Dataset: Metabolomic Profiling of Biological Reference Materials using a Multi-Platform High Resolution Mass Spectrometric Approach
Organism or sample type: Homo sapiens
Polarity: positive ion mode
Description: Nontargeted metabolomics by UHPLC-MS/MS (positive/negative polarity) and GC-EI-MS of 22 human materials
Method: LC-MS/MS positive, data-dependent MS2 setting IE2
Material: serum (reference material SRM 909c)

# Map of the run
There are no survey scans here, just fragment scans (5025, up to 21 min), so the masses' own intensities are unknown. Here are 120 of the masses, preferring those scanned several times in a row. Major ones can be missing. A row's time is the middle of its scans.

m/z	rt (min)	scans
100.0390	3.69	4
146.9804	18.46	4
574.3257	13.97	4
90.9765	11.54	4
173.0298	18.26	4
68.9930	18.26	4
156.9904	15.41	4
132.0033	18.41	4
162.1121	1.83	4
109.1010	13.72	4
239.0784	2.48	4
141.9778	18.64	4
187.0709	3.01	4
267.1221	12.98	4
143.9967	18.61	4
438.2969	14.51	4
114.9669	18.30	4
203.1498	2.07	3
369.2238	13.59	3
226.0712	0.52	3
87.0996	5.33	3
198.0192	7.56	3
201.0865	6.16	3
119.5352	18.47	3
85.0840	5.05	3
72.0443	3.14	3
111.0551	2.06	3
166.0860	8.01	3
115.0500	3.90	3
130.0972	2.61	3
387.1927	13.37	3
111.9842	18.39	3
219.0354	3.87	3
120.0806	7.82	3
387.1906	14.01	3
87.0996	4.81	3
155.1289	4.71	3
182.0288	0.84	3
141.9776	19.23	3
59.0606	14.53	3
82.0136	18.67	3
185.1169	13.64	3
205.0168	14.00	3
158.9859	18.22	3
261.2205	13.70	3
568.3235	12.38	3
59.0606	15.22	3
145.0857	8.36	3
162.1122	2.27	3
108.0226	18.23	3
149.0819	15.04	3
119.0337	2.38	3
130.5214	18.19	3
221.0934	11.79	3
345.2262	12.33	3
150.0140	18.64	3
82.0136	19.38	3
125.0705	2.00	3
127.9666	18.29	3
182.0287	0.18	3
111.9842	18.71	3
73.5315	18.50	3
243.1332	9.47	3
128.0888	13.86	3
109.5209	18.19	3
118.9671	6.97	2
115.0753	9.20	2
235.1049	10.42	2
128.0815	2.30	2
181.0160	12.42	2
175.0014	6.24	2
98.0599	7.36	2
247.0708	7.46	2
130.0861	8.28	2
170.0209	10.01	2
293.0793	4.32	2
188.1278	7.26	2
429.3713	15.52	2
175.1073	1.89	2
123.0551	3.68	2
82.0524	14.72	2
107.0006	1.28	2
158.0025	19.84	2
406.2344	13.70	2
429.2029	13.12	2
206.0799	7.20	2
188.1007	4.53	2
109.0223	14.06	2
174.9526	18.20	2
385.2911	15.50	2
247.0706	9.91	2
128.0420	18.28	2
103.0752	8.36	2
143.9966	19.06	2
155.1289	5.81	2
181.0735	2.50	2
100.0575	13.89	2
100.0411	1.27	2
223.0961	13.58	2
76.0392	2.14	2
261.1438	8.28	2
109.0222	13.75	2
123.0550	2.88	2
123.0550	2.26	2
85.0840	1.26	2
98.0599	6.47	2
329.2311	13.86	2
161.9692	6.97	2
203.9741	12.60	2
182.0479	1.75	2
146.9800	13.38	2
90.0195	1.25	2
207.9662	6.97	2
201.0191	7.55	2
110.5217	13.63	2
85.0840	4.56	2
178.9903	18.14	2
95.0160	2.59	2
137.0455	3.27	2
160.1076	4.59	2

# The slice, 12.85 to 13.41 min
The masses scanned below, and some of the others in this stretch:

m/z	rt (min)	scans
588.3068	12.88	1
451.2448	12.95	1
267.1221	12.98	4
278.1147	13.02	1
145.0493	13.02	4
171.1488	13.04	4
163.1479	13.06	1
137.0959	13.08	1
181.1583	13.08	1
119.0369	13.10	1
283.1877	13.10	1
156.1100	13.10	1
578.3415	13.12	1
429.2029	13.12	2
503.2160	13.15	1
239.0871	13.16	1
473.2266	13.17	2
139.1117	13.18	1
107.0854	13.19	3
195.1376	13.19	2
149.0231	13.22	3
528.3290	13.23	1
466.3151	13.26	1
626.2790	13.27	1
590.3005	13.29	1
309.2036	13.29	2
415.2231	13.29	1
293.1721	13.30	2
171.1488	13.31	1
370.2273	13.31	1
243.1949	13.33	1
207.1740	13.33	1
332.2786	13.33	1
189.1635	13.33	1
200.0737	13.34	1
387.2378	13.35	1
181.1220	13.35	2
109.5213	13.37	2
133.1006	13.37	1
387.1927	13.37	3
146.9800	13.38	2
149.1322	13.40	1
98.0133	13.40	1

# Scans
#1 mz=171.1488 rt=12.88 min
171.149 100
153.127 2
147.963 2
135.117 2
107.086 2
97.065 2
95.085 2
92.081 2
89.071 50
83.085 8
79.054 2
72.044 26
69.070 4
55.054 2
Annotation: Likely formula C9H18N2O ([M+H]+, ion C9H19N2O+). (p = 0.91).
Ranked candidates for C9H18N2O [M+H]+:
- 3-Cyclohexyl-1,1-dimethylurea, CN(C)C(=O)NC1CCCCC1: 0.37
- not listed: 0.63
Peaks:
- 55.054 = C4H7+
- 69.070 = C5H9+
- 72.044 = C3H6NO+
- 83.085 = C6H11+
- 89.071 = C3H9N2O+
- 107.086 = C8H11+
- 171.149 = precursor

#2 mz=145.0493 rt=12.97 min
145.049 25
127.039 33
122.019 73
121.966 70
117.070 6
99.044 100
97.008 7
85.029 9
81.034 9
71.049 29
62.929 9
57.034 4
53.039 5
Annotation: The ion is C6H9O4+. (p = 0.99).
Peaks:
- 53.039 = C4H5+
- 71.049 = C4H7O+
- 81.034 = C5H5O+
- 85.029 = C4H5O2+
- 99.044 = C5H7O2+
- 127.039 = C6H7O3+
- 145.049 = precursor

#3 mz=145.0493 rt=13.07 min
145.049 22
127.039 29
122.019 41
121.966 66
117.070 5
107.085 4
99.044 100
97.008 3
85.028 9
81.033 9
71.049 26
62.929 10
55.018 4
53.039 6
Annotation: The ion is C6H9O4+. (p = 0.99).
Peaks:
- 53.039 = C4H5+
- 55.018 = C3H3O+
- 71.049 = C4H7O+
- 81.033 = C5H5O+
- 85.028 = C4H5O2+
- 99.044 = C5H7O2+
- 127.039 = C6H7O3+
- 145.049 = precursor

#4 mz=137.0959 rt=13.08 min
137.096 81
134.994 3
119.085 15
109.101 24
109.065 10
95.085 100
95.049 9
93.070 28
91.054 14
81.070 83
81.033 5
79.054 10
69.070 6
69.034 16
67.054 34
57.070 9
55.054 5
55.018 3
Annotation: The ion is C9H13O+. (p = 1.00).
Peaks:
- 55.054 = C4H7+
- 57.070 = C4H9+
- 67.054 = C5H7+
- 69.034 = C4H5O+
- 69.070 = C5H9+
- 79.054 = C6H7+
- 81.033 = C5H5O+
- 81.070 = C6H9+
- 91.054 = C7H7+
- 93.070 = C7H9+
- 95.049 = C6H7O+
- 95.085 = C7H11+
- 109.065 = C7H9O+
- 109.101 = C8H13+
- 119.085 = C9H11+
- 137.096 = precursor

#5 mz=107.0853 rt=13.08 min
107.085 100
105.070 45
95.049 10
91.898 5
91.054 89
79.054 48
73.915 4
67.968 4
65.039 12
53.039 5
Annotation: The ion is C8H11+. (p = 1.00).
Ranked candidates for C8H12O [M+H-H2O]+:
- 2,5-dimethylcyclohexa-2,4-dien-1-ol, CC1=CC=C(C)C(O)C1: 0.07
- 1,5-dimethylcyclohexa-2,4-dien-1-ol, CC1=CC=CC(C)(O)C1: 0.06
- 1,4-dimethylcyclohexa-2,4-dien-1-ol, CC1=CCC(C)(O)C=C1: 0.05
- not listed: 0.82
Peaks:
- 53.039 = C4H5+
- 65.039 = C5H5+
- 79.054 = C6H7+
- 91.054 = C7H7+
- 107.085 = precursor

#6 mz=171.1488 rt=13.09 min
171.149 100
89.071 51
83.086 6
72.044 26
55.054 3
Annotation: Likely formula C9H18N2O ([M+H]+, ion C9H19N2O+). (p = 0.90).
Ranked candidates for C9H18N2O [M+H]+:
- 3-Cyclohexyl-1,1-dimethylurea, CN(C)C(=O)NC1CCCCC1: 0.28
- not listed: 0.72
Peaks:
- 55.054 = C4H7+
- 72.044 = C3H6NO+
- 83.086 = C6H11+
- 89.071 = C3H9N2O+
- 171.149 = precursor

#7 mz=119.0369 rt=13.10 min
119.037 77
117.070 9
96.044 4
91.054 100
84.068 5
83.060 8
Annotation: Ion formula probably C4H8ClN2+.

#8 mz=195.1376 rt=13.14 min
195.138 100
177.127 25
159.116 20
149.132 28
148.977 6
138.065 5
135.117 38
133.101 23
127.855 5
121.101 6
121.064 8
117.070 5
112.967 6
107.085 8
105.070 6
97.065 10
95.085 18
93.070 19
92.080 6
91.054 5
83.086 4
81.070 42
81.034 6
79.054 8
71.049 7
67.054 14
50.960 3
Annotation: The ion is C12H19O2+. (p = 1.00).
Peaks:
- 67.054 = C5H7+
- 71.049 = C4H7O+
- 79.054 = C6H7+
- 81.034 = C5H5O+
- 81.070 = C6H9+
- 83.086 = C6H11+
- 91.054 = C7H7+
- 93.070 = C7H9+
- 95.085 = C7H11+
- 97.065 = C6H9O+
- 105.070 = C8H9+
- 107.085 = C8H11+
- 117.070 = C9H9+
- 121.064 = C8H9O+
- 121.101 = C9H13+
- 133.101 = C10H13+
- 135.117 = C10H15+
- 149.132 = C11H17+
- 159.116 = C12H15+
- 177.127 = C12H17O+
- 195.138 = precursor

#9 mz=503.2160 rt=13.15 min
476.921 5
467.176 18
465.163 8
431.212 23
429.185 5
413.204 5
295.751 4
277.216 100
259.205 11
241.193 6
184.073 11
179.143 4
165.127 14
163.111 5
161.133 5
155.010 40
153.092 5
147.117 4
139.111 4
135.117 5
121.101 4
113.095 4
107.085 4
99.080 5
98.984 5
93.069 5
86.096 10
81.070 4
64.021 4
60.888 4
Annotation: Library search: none. No confident formula. Small ions: 165.127 C11H17O+, 161.133 C12H17+, 135.117 C10H15+, 99.080 C6H11O+, 86.096 C5H12N+.

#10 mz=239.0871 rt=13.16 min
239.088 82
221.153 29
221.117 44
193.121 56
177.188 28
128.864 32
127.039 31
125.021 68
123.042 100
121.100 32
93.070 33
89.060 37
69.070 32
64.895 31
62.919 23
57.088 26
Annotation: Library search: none. No confident formula. Small ions: 93.070 C7H9+, 89.060 C4H9O2+, 69.070 C5H9+. Possible markers: 89.060 (polyethylene glycol unit).

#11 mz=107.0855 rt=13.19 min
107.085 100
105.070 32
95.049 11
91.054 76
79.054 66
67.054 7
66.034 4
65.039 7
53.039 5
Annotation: The ion is C8H11+. (p = 1.00).
Peaks:
- 53.039 = C4H5+
- 65.039 = C5H5+
- 67.054 = C5H7+
- 79.054 = C6H7+
- 91.054 = C7H7+
- 107.085 = precursor

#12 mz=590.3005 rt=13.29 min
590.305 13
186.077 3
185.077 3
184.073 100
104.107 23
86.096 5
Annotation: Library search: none. No confident formula. Small ions: 104.107 C5H14NO+, 86.096 C5H12N+. Possible markers: 104.107 (choline).

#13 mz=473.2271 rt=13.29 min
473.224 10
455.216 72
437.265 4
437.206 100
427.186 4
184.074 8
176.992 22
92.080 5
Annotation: Ion formula probably C21H39NaO8P+. Another ion of the same compound would help confirm this. (p = 0.58).
Peaks:
- 176.992 = C3H7NaO5P+
- 455.216 = C21H37NaO7P+
- 473.224 = precursor

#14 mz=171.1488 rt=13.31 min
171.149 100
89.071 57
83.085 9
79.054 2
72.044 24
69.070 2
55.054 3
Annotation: Likely formula C9H18N2O ([M+H]+, ion C9H19N2O+). (p = 0.92).
Ranked candidates for C9H18N2O [M+H]+:
- 3-Cyclohexyl-1,1-dimethylurea, CN(C)C(=O)NC1CCCCC1: 0.37
- not listed: 0.63
Peaks:
- 55.054 = C4H7+
- 72.044 = C3H6NO+
- 83.085 = C6H11+
- 89.071 = C3H9N2O+
- 171.149 = precursor

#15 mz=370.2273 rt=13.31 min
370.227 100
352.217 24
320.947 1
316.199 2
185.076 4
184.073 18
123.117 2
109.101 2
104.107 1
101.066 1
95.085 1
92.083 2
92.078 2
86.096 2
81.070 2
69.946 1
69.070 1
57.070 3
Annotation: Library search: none. No confident formula. Neutral losses: H2O to 352.217. Small ions: 123.117 C9H15+, 109.101 C8H13+, 104.107 C5H14NO+, 95.085 C7H11+, 86.096 C5H12N+, 81.070 C6H9+, 69.070 C5H9+, 57.070 C4H9+.

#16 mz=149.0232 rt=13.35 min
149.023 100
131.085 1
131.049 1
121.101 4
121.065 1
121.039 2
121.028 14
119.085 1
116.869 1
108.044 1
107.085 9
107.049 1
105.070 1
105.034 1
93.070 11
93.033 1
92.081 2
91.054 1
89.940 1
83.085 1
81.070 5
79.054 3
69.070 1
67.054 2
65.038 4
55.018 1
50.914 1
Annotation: The ion is C8H5O3+.

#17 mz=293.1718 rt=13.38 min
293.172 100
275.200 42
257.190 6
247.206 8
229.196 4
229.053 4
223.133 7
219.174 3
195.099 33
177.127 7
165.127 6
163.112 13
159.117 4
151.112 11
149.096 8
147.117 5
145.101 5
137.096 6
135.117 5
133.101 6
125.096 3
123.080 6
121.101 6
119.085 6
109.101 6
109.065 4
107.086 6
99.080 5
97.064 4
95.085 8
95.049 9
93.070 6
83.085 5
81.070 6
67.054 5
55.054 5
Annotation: The ion is C15H26NaO4+. Another ion of the same compound would help confirm this. (p = 0.91).
Peaks:
- 55.054 = C4H7+
- 67.054 = C5H7+
- 81.070 = C6H9+
- 83.085 = C6H11+
- 93.070 = C7H9+
- 95.049 = C6H7O+
- 95.085 = C7H11+
- 97.064 = C6H9O+
- 99.080 = C6H11O+
- 107.086 = C8H11+
- 109.065 = C7H9O+
- 109.101 = C8H13+
- 119.085 = C9H11+
- 121.101 = C9H13+
- 123.080 = C8H11O+
- 125.096 = C8H13O+
- 133.101 = C10H13+
- 135.117 = C10H15+
- 137.096 = C9H13O+
- 145.101 = C11H13+
- 147.117 = C11H15+
- 149.096 = C10H13O+
- 151.112 = C10H15O+
- 159.117 = C12H15+
- 163.112 = C11H15O+
- 165.127 = C11H17O+
- 177.127 = C12H17O+
- 195.099 = C9H16NaO3+
- 219.174 = C15H23O+
- 223.133 = C13H19O3+
- 293.172 = precursor

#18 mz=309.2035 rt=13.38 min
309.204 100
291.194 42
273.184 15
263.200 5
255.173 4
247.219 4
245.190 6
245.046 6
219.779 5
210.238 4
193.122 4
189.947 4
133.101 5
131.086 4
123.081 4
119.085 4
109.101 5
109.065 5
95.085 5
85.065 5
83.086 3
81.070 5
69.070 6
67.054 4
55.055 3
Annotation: Ion formula probably C16H30NaO4+. The call may need more than this one scan.

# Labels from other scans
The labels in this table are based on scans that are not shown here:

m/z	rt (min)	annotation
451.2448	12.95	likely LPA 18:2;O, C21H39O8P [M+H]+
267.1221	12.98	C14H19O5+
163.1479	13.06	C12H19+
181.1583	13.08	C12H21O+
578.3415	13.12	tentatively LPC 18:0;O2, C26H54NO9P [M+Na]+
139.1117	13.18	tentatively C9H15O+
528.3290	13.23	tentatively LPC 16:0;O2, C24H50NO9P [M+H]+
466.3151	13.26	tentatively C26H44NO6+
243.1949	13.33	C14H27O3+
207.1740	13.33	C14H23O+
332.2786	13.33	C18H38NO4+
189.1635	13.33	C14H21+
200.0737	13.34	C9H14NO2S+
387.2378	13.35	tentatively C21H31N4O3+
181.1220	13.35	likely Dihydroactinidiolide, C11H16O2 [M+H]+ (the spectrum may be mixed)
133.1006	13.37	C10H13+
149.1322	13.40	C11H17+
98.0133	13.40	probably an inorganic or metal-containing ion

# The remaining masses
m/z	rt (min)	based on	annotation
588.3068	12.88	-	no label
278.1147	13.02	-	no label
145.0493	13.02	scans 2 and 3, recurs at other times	C6H9O4+ (perhaps background, or a peak's tail)
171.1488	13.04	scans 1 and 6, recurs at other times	probably C9H18N2O [M+H]+ (perhaps background, or a peak's tail)
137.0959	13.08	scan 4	C9H13O+
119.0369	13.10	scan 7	tentatively C4H8ClN2+
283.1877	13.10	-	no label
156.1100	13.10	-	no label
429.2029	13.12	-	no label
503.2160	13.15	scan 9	no label
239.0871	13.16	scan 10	no label
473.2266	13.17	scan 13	tentatively C21H39NaO8P+
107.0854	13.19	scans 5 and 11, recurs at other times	C8H11+ (perhaps background, or a peak's tail)
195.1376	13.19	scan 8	C12H19O2+
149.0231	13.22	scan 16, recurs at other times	probably C8H5O3+ (perhaps background, or a peak's tail)
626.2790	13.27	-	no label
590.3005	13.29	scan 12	no label
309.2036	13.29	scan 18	tentatively C16H30NaO4+
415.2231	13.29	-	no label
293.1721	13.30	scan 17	probably C15H26NaO4+
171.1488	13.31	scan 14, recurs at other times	probably C9H18N2O [M+H]+ (perhaps background, or a peak's tail)
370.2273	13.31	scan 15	no label
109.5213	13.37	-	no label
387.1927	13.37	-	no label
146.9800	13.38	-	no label